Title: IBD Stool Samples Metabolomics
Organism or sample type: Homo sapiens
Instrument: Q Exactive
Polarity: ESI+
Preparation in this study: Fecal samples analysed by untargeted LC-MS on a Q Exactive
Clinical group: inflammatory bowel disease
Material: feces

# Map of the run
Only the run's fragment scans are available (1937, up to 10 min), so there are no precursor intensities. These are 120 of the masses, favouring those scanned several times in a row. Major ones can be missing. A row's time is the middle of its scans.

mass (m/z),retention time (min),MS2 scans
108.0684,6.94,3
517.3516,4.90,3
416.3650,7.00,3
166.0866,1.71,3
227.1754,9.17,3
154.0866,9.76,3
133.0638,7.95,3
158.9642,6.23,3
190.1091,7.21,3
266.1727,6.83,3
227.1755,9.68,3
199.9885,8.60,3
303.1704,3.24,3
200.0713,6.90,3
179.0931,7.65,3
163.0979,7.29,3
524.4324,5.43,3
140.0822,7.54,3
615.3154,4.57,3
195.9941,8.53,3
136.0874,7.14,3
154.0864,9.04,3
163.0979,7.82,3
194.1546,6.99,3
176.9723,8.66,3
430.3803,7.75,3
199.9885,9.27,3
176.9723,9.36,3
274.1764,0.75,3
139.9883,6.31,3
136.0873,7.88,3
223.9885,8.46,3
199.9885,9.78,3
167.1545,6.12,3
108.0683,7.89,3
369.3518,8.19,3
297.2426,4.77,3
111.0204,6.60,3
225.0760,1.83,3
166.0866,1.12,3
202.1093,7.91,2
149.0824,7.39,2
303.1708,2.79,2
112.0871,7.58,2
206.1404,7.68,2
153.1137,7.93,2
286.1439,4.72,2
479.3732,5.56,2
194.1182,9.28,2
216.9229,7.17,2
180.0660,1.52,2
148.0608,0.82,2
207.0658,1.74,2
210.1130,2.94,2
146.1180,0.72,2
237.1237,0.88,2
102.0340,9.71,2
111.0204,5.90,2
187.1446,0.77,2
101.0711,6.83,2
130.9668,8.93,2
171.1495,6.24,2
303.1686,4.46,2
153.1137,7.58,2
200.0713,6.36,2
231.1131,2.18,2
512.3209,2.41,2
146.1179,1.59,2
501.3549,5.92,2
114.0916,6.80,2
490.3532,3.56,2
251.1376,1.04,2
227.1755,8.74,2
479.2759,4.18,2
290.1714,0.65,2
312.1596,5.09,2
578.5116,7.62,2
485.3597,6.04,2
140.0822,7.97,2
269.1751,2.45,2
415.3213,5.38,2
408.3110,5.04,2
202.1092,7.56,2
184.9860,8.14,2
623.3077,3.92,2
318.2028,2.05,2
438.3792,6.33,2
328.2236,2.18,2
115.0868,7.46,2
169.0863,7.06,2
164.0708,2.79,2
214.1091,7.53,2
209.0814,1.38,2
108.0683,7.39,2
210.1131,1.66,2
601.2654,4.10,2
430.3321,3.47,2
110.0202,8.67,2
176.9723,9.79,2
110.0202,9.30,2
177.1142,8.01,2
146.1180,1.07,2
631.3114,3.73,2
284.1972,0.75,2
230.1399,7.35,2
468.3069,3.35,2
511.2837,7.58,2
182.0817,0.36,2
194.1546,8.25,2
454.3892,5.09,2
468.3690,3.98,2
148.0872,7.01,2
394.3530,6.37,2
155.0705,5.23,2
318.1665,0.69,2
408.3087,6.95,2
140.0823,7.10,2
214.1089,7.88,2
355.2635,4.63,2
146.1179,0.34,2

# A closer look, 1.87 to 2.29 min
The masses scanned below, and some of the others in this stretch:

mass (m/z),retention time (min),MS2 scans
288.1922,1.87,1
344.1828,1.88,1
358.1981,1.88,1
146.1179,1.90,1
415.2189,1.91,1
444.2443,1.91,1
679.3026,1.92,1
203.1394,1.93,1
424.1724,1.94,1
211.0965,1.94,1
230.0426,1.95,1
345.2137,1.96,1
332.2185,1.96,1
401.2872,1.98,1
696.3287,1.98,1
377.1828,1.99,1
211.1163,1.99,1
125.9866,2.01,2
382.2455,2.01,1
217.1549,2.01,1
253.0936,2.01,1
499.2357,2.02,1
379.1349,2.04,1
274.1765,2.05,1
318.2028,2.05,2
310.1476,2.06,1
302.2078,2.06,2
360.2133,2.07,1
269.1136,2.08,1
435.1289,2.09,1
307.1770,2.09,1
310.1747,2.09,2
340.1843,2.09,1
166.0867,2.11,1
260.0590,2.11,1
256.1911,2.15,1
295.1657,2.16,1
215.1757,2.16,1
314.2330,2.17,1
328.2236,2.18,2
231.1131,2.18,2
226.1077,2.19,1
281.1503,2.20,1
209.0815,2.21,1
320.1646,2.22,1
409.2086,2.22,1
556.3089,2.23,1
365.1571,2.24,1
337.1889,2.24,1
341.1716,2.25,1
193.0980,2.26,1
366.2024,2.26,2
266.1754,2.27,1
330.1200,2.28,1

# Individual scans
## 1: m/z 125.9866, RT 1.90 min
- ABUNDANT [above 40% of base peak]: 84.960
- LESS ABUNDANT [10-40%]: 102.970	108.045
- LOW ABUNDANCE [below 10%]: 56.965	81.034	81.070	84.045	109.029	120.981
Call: Reads as calcium adduct ion (CaC3H4NO2+). (p = 0.65)

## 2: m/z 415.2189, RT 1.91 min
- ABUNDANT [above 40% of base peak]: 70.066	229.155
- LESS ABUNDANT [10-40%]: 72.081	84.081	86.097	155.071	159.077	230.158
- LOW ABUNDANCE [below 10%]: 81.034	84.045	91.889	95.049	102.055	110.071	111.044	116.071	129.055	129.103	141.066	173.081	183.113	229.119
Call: Ion C18H31N4O7+, likely [M+H]+ of C18H30N4O7; structure open. (p = 0.93).
Peak formulas, by exact mass: m/z 229.155 C11H21N2O3+; m/z 229.119 C10H17N2O4+; m/z 173.081 C8H13O4+; m/z 159.077 C6H11N2O3+; m/z 155.071 C8H11O3+; m/z 141.066 C6H9N2O2+; m/z 129.103 C6H13N2O+; m/z 129.055 C6H9O3+; m/z 116.071 C5H10NO2+; m/z 111.044 C6H7O2+; m/z 110.071 C5H8N3+; m/z 102.055 C4H8NO2+; m/z 95.049 C6H7O+; m/z 86.097 C5H12N+; m/z 84.081 C5H10N+; m/z 84.045 C4H6NO+; m/z 81.034 C5H5O+; m/z 72.081 C4H10N+; m/z 70.066 C4H8N+

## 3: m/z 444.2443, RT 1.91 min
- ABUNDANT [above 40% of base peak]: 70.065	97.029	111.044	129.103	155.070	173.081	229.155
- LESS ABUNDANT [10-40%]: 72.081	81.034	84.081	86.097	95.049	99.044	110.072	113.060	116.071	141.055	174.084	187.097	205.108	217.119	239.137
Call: Ion formula probably C18H38NO11+. (p = 0.77).
Peak formulas, by exact mass: m/z 205.108 C9H17O5+; m/z 187.097 C9H15O4+; m/z 173.081 C8H13O4+; m/z 155.070 C8H11O3+; m/z 141.055 C7H9O3+; m/z 113.060 C6H9O2+; m/z 111.044 C6H7O2+; m/z 99.044 C5H7O2+; m/z 97.029 C5H5O2+; m/z 95.049 C6H7O+; m/z 81.034 C5H5O+

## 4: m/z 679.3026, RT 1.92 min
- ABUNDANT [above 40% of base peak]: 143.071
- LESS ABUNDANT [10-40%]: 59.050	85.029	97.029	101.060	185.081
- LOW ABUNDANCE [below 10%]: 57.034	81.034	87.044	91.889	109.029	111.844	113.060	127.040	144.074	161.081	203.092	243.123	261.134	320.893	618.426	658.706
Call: Ion formula probably C27H51O19+. Another ion of the same compound would help confirm this. (p = 0.65).
Peak formulas, by exact mass: m/z 261.134 C12H21O6+; m/z 243.123 C12H19O5+; m/z 203.092 C9H15O5+; m/z 185.081 C9H13O4+; m/z 161.081 C7H13O4+; m/z 143.071 C7H11O3+; m/z 127.040 C6H7O3+; m/z 113.060 C6H9O2+; m/z 109.029 C6H5O2+; m/z 101.060 C5H9O2+; m/z 97.029 C5H5O2+; m/z 87.044 C4H7O2+; m/z 85.029 C4H5O2+; m/z 59.050 C3H7O+; m/z 57.034 C3H5O+

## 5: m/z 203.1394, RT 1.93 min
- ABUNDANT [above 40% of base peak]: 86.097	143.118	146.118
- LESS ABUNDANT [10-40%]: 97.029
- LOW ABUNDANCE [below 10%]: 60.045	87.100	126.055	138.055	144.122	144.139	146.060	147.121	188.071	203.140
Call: Level 3: related to the [M+H]+ ion of Gly-Leu, CC(C)CC(NC(=O)CN)C(=O)O, with +CH2 (+14.0157 Da). (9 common, 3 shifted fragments) Ion C9H19N2O3+, neutral C9H18N2O3. Likely change: one more CH2 (methylated form or homolog). The scaffold is a hypothesis.
Peak formulas, by exact mass: m/z 203.140 precursor; m/z 146.118 C7H16NO2+ loss of C2H3NO; m/z 143.118 C7H15N2O+ loss of C2H4O2; m/z 86.097 C5H12N+

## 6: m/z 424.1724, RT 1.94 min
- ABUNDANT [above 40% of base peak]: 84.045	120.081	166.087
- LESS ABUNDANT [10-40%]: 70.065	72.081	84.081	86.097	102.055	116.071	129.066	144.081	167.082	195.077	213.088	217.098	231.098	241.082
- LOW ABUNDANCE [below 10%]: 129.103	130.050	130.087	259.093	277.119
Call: [M+H]+ of C19H25N3O8; a weak lead is Glu-Glu-Phe, NC(CCC(=O)O)C(=O)NC(CCC(=O)O)C(=O)NC(Cc1ccccc1)C(=O)O or something close to it. (p = 0.70).
Peak formulas, by exact mass: m/z 277.119 C14H17N2O4+; m/z 259.093 C10H15N2O6+; m/z 241.082 C10H13N2O5+; m/z 231.098 C9H15N2O5+; m/z 217.098 C12H13N2O2+; m/z 213.088 C9H13N2O4+; m/z 195.077 C9H11N2O3+; m/z 167.082 C8H11N2O2+; m/z 166.087 C9H12NO2+; m/z 144.081 C10H10N+; m/z 130.087 C6H12NO2+; m/z 130.050 C5H8NO3+; m/z 129.103 C6H13N2O+; m/z 129.066 C5H9N2O2+; m/z 120.081 C8H10N+; m/z 116.071 C5H10NO2+; m/z 102.055 C4H8NO2+; m/z 86.097 C5H12N+; m/z 84.081 C5H10N+; m/z 84.045 C4H6NO+; m/z 72.081 C4H10N+; m/z 70.065 C4H8N+

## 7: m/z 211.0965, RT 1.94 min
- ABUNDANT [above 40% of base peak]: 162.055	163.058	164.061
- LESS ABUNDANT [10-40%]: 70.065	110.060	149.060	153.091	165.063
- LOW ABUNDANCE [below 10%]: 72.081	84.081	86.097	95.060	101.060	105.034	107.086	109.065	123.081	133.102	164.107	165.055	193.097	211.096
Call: Small ions: 133.102 C10H13+, 123.081 C8H11O+, 109.065 C7H9O+, 107.086 C8H11+, 101.060 C5H9O2+, 95.060 C5H7N2+, 72.081 C4H10N+, 70.065 C4H8N+. No confident formula. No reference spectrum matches.

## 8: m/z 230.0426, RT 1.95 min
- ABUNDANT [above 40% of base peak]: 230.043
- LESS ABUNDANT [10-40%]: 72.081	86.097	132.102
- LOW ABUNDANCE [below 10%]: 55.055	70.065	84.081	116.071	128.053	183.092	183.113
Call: Ion formula probably C10H9NNaO4+. Another ion of the same compound would help confirm this.

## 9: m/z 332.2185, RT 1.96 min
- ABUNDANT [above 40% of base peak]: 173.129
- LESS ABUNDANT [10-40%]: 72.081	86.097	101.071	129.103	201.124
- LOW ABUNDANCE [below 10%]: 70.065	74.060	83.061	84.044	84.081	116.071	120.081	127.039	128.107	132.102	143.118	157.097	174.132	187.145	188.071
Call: Ion C15H30N3O5+, likely [M+H]+ of C15H29N3O5; structure open. (p = 0.98).
Peak formulas, by exact mass: m/z 201.124 C9H17N2O3+; m/z 187.145 C9H19N2O2+; m/z 173.129 C8H17N2O2+; m/z 157.097 C7H13N2O2+; m/z 143.118 C7H15N2O+; m/z 132.102 C6H14NO2+; m/z 129.103 C6H13N2O+; m/z 128.107 C7H14NO+; m/z 101.071 C4H9N2O+; m/z 86.097 C5H12N+; m/z 84.081 C5H10N+; m/z 84.044 C4H6NO+; m/z 74.060 C3H8NO+; m/z 72.081 C4H10N+; m/z 70.065 C4H8N+
Structure candidates for C15H29N3O5 [M+H]+, most likely first: 0.22 Thr-Val-Ile, CCC(C)C(NC(=O)C(NC(=O)C(N)C(C)O)C(C)C)C(=O)O; 0.12 Thr-Val-Leu, CC(C)CC(NC(=O)C(NC(=O)C(N)C(C)O)C(C)C)C(=O)O; 0.66 other

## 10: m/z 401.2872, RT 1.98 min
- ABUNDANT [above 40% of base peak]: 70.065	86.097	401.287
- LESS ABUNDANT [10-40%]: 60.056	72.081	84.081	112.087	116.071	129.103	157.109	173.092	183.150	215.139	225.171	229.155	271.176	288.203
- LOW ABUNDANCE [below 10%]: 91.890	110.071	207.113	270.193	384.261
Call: Ion C18H37N6O4+, likely [M+H]+ of C18H36N6O4; structure open. (p = 0.96).
Peak formulas, by exact mass: m/z 401.287 precursor; m/z 384.261 C18H34N5O4+ loss of NH3; m/z 288.203 C12H26N5O3+; m/z 270.193 C12H24N5O2+; m/z 229.155 C11H21N2O3+; m/z 225.171 C11H21N4O+; m/z 215.139 C10H19N2O3+; m/z 207.113 C11H15N2O2+; m/z 183.150 C10H19N2O+; m/z 173.092 C7H13N2O3+; m/z 157.109 C6H13N4O+; m/z 129.103 C6H13N2O+; m/z 116.071 C5H10NO2+; m/z 112.087 C5H10N3+; m/z 110.071 C5H8N3+; m/z 86.097 C5H12N+; m/z 84.081 C5H10N+; m/z 72.081 C4H10N+; m/z 70.065 C4H8N+
Structure candidates for C18H36N6O4 [M+H]+, most likely first: 0.08 Arg-Ile-Ile, CCC(C)C(NC(=O)C(NC(=O)C(N)CCCN=C(N)N)C(C)CC)C(=O)O; 0.04 Arg-Ile-Leu, CCC(C)C(NC(=O)C(N)CCCN=C(N)N)C(=O)NC(CC(C)C)C(=O)O; 0.04 Arg-Leu-Ile, CCC(C)C(NC(=O)C(CC(C)C)NC(=O)C(N)CCCN=C(N)N)C(=O)O; 0.84 other

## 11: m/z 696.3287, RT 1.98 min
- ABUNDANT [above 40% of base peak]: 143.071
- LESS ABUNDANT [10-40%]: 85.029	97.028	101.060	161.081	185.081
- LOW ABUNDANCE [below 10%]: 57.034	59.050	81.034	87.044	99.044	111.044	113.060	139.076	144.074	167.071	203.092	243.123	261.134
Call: Ion formula probably C27H54NO19+. (p = 0.67).
Peak formulas, by exact mass: m/z 243.123 C12H19O5+; m/z 203.092 C9H15O5+; m/z 185.081 C9H13O4+; m/z 167.071 C9H11O3+; m/z 161.081 C7H13O4+; m/z 143.071 C7H11O3+; m/z 139.076 C8H11O2+; m/z 113.060 C6H9O2+; m/z 101.060 C5H9O2+; m/z 99.044 C5H7O2+; m/z 97.028 C5H5O2+; m/z 87.044 C4H7O2+; m/z 85.029 C4H5O2+; m/z 59.050 C3H7O+

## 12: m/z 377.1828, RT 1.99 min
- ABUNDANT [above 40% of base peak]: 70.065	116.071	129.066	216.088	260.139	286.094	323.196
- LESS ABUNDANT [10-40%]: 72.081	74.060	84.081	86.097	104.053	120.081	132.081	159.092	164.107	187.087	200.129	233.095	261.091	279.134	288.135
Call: Ion formula C18H25N4O5+; adduct and structure open. This scan alone may not settle the call. (p = 0.93).
Peak formulas, by exact mass: m/z 288.135 C15H18N3O3+ loss of C3H7NO2; m/z 279.134 C14H19N2O4+ loss of C4H6N2O; m/z 261.091 C16H11N3O+•; m/z 260.139 C14H18N3O2+; m/z 233.095 C15H11N3+•; m/z 200.129 C10H18NO3+; m/z 187.087 C11H11N2O+; m/z 164.107 C10H14NO+; m/z 159.092 C10H11N2+; m/z 132.081 C9H10N+; m/z 129.066 C5H9N2O2+; m/z 120.081 C8H10N+; m/z 116.071 C5H10NO2+; m/z 86.097 C5H12N+; m/z 84.081 C5H10N+; m/z 74.060 C3H8NO+; m/z 72.081 C4H10N+; m/z 70.065 C4H8N+

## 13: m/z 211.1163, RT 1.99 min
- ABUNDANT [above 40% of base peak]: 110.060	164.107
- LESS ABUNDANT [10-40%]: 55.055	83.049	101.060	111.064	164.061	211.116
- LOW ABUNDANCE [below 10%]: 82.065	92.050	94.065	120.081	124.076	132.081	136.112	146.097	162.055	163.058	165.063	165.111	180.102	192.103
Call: Ion formula C11H16NO3+; adduct and structure open. What was isolated is the M+1 isotope of that ion. (p = 0.95)

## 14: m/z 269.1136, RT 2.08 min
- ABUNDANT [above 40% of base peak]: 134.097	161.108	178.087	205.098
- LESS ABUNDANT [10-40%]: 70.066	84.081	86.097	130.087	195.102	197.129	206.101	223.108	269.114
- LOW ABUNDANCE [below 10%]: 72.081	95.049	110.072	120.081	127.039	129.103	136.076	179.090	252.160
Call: Ion C12H17N2O5+, likely [M+H]+ of C12H16N2O5; structure open. (p = 0.96). Class: Carboxylic acids and derivatives.
Peak formulas, by exact mass: m/z 269.114 precursor; m/z 223.108 C11H15N2O3+ loss of CH2O2; m/z 205.098 C11H13N2O2+ loss of CH2O2 + H2O; m/z 197.129 C10H17N2O2+ loss of C2O3; m/z 195.102 C11H15O3+ loss of CH2N2O2; m/z 178.087 C10H12NO2+ loss of C2H5NO3; m/z 161.108 C10H13N2+; m/z 136.076 C8H10NO+; m/z 134.097 C9H12N+; m/z 130.087 C6H12NO2+; m/z 129.103 C6H13N2O+; m/z 127.039 C6H7O3+; m/z 120.081 C8H10N+; m/z 95.049 C6H7O+; m/z 86.097 C5H12N+; m/z 84.081 C5H10N+; m/z 72.081 C4H10N+; m/z 70.066 C4H8N+
Structure candidates for C12H16N2O5 [M+H]+, most likely first: 0.18 NC(CCCCn1c(C=O)ccc1C(=O)O)C(=O)O (in silico); 0.82 other

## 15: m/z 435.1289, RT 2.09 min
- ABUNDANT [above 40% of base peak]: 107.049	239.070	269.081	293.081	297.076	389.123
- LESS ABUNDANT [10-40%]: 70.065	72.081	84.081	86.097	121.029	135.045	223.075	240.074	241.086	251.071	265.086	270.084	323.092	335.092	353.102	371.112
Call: Neutral losses: CH2O2 to 389.123, CH2O2 + H2O to 371.112. Small ions: 107.049 C7H7O+, 86.097 C5H12N+, 84.081 C5H10N+, 72.081 C4H10N+, 70.065 C4H8N+. No confident formula. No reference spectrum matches.

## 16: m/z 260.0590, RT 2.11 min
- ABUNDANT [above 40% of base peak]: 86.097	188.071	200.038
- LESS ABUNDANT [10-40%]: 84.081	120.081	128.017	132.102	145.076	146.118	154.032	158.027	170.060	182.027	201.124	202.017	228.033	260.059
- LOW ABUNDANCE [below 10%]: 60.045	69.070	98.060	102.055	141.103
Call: Ion formula probably C10H14NO5S+. Another ion of the same compound would help confirm this.

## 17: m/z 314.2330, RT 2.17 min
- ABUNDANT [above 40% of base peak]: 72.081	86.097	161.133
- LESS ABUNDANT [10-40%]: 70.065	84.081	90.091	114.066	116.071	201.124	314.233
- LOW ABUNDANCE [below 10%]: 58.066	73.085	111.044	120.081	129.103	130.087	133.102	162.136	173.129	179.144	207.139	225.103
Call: Ion formula C17H32NO4+; adduct and structure open. This scan alone may not settle the call. (p = 0.97).
Peak formulas, by exact mass: m/z 314.233 precursor; m/z 179.144 C12H19O+; m/z 161.133 C12H17+; m/z 133.102 C10H13+; m/z 130.087 C6H12NO2+; m/z 120.081 C8H10N+; m/z 116.071 C5H10NO2+; m/z 111.044 C6H7O2+; m/z 90.091 C4H12NO+; m/z 86.097 C5H12N+; m/z 84.081 C5H10N+; m/z 72.081 C4H10N+; m/z 70.065 C4H8N+; m/z 58.066 C3H8N+

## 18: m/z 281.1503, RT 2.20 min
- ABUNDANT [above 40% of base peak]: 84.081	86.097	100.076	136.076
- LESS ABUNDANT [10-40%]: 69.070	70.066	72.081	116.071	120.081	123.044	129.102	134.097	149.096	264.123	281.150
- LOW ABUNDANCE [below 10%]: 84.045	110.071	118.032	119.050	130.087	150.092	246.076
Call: Ion C14H21N2O4+, likely [M+H]+ of C14H20N2O4; structure open. (p = 0.89).
Peak formulas, by exact mass: m/z 281.150 precursor; m/z 264.123 C14H18NO4+ loss of NH3; m/z 150.092 C9H12NO+; m/z 149.096 C10H13O+; m/z 136.076 C8H10NO+; m/z 134.097 C9H12N+; m/z 130.087 C6H12NO2+; m/z 129.102 C6H13N2O+; m/z 123.044 C7H7O2+; m/z 120.081 C8H10N+; m/z 119.050 C8H7O+; m/z 116.071 C5H10NO2+; m/z 100.076 C5H10NO+; m/z 86.097 C5H12N+; m/z 84.081 C5H10N+; m/z 84.045 C4H6NO+; m/z 72.081 C4H10N+; m/z 70.066 C4H8N+; m/z 69.070 C5H9+
Structure candidates for C14H20N2O4 [M+H]+, most likely first: 0.45 2-(5-aminopentanoylamino)-3-(4-hydroxyphenyl)propanoic acid, NCCCCC(=O)NC(Cc1ccc(O)cc1)C(=O)O; 0.06 CNCCCC(=O)NC(Cc1ccc(O)cc1)C(=O)O; 0.03 CC(CCN)C(=O)NC(Cc1ccc(O)cc1)C(=O)O; 0.46 other

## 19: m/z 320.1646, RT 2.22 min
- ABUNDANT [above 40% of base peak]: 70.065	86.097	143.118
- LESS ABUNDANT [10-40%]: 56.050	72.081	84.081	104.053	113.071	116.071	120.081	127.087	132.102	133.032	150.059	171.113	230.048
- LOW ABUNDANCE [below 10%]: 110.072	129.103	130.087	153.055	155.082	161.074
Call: Ion C13H26N3O4S+, likely [M+H]+ of C13H25N3O4S; structure open. (p = 0.98).
Peak formulas, by exact mass: m/z 171.113 C8H15N2O2+; m/z 161.074 C6H13N2OS+; m/z 155.082 C7H11N2O2+; m/z 153.055 C8H9O3+; m/z 150.059 C5H12NO2S+; m/z 143.118 C7H15N2O+; m/z 133.032 C5H9O2S+; m/z 132.102 C6H14NO2+; m/z 130.087 C6H12NO2+; m/z 129.103 C6H13N2O+; m/z 127.087 C6H11N2O+; m/z 120.081 C8H10N+; m/z 116.071 C5H10NO2+; m/z 113.071 C5H9N2O+; m/z 110.072 C5H8N3+; m/z 104.053 C4H10NS+; m/z 86.097 C5H12N+; m/z 84.081 C5H10N+; m/z 72.081 C4H10N+; m/z 70.065 C4H8N+; m/z 56.050 C3H6N+
Structure candidates for C13H25N3O4S [M+H]+, most likely first: 0.21 Gly-Leu-Met, CSCCC(NC(=O)C(CC(C)C)NC(=O)CN)C(=O)O; 0.04 Gly-Ile-Met, CCC(C)C(NC(=O)CN)C(=O)NC(CCSC)C(=O)O; 0.75 other

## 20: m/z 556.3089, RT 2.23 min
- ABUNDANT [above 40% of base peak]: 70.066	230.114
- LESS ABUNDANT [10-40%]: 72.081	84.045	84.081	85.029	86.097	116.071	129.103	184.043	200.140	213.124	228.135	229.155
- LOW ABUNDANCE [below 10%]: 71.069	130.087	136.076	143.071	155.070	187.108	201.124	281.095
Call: Ion C24H42N7O8+, likely [M+H]+ of C24H41N7O8; structure open. (p = 0.93).
Peak formulas, by exact mass: m/z 230.114 C9H16N3O4+; m/z 229.155 C11H21N2O3+; m/z 228.135 C10H18N3O3+; m/z 213.124 C10H17N2O3+; m/z 201.124 C9H17N2O3+; m/z 200.140 C9H18N3O2+; m/z 187.108 C8H15N2O3+; m/z 155.070 C8H11O3+; m/z 143.071 C7H11O3+; m/z 136.076 C8H10NO+; m/z 130.087 C6H12NO2+; m/z 129.103 C6H13N2O+; m/z 116.071 C5H10NO2+; m/z 86.097 C5H12N+; m/z 85.029 C4H5O2+; m/z 84.081 C5H10N+; m/z 84.045 C4H6NO+; m/z 72.081 C4H10N+; m/z 70.066 C4H8N+

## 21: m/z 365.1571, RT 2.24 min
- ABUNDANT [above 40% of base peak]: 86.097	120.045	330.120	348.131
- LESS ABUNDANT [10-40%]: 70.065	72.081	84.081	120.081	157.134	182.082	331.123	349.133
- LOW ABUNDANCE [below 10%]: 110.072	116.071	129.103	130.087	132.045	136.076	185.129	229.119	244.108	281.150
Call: Neutral losses: NH3 to 348.131, H2O + NH3 to 330.120. Ranked ion formulas (unconfirmed): C15H21N6O5+, score 0.85. The first would be C15H20N6O5 as [M+H]+. Under C15H21N6O5+: fragment formulas: 348.131 C15H18N5O5+, 330.120 C15H16N5O4+, 244.108 C13H14N3O2+, 229.119 C10H17N2O4+, 185.129 C9H17N2O2+, 182.082 C9H12NO3+, 157.134 C8H17N2O+, 136.076 C8H10NO+, 132.045 C8H6NO+, 130.087 C6H12NO2+, 129.103 C6H13N2O+, 120.081 C8H10N+, 120.045 C7H6NO+, 116.071 C5H10NO2+, 110.072 C5H8N3+, 86.097 C5H12N+, 84.081 C5H10N+, 72.081 C4H10N+, 70.065 C4H8N+. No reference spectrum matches.

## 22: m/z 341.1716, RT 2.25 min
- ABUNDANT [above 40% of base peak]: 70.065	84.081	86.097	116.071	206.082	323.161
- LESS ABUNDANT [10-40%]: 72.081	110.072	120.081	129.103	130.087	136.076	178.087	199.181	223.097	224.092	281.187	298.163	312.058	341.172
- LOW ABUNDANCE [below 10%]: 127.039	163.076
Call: Ion C16H25N2O6+, likely [M+H]+ of C16H24N2O6; structure open. (p = 0.90).
Peak formulas, by exact mass: m/z 341.172 precursor; m/z 323.161 C16H23N2O5+ loss of H2O; m/z 224.092 C11H14NO4+; m/z 223.097 C12H15O4+; m/z 206.082 C11H12NO3+; m/z 178.087 C10H12NO2+; m/z 163.076 C10H11O2+; m/z 136.076 C8H10NO+; m/z 130.087 C6H12NO2+; m/z 129.103 C6H13N2O+; m/z 127.039 C6H7O3+; m/z 120.081 C8H10N+; m/z 116.071 C5H10NO2+; m/z 86.097 C5H12N+; m/z 84.081 C5H10N+; m/z 72.081 C4H10N+; m/z 70.065 C4H8N+
Structure candidates for C16H24N2O6 [M+H]+, most likely first: 0.23 Miridesap, O=C(O)C1CCCN1C(=O)CCCCC(=O)N1CCCC1C(=O)O; 0.05 CC(C(=O)N1CCCC1C(=O)O)C(C)C(=O)N1CCCC1C(=O)O; 0.72 other

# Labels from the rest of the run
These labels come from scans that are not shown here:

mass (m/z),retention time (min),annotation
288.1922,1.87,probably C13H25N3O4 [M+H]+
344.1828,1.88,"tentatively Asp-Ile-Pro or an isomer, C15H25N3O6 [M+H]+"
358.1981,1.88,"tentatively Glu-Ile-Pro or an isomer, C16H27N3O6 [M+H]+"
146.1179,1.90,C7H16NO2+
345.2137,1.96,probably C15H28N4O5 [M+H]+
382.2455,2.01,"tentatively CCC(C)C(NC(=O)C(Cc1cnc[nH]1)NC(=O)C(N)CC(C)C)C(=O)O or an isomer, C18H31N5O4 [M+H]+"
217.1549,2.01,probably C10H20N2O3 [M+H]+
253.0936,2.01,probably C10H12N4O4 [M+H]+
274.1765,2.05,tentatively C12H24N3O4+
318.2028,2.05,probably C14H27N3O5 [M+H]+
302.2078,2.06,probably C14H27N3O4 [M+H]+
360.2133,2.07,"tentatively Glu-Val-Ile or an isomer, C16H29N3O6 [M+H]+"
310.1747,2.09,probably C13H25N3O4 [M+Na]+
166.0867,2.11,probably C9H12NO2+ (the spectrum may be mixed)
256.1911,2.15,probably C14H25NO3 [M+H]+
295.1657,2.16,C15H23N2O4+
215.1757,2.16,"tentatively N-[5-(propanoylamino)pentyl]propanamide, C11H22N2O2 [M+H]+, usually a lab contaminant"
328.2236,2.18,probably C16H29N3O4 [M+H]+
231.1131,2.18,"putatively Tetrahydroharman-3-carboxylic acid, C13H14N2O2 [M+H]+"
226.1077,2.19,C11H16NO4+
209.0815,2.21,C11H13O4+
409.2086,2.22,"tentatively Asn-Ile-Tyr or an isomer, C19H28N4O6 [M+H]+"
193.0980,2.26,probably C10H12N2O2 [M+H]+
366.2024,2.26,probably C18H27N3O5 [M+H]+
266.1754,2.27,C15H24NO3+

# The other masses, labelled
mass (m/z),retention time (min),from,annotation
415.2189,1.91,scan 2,probably C18H30N4O7 [M+H]+
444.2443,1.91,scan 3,tentatively C18H38NO11+
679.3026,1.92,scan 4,tentatively C27H51O19+
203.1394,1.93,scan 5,probably C9H18N2O3 [M+H]+
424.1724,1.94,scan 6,"tentatively Glu-Glu-Phe or an isomer, C19H25N3O8 [M+H]+"
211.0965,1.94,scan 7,unassigned
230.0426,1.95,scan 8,tentatively C10H9NNaO4+
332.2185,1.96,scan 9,probably C15H29N3O5 [M+H]+
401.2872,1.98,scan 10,probably C18H36N6O4 [M+H]+
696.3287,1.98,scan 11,tentatively C27H54NO19+
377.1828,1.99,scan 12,probably C18H25N4O5+
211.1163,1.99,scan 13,perhaps an isotope peak of C11H16NO3+
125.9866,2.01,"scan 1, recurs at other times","probably a calcium adduct ion (perhaps background, or a peak's tail)"
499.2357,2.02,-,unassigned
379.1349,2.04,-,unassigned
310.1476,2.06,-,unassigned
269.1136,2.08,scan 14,probably C12H16N2O5 [M+H]+
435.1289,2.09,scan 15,unassigned
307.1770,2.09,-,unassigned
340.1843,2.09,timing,probably [M+Na]+ of the molecule that gives 318.2028 (C14H27N3O5)
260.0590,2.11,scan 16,tentatively C10H14NO5S+
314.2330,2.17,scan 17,probably C17H32NO4+
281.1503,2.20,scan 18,probably C14H20N2O4 [M+H]+
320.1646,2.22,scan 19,probably C13H25N3O4S [M+H]+
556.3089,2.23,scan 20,probably C24H41N7O8 [M+H]+
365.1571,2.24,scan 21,unassigned
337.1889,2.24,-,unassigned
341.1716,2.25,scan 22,probably C16H24N2O6 [M+H]+
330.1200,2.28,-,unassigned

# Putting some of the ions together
- At 2.05 min, 2 masses probably come from one molecule, C14H27N3O5: 318.2028 [M+H]+ and 340.1843 [M+Na]+.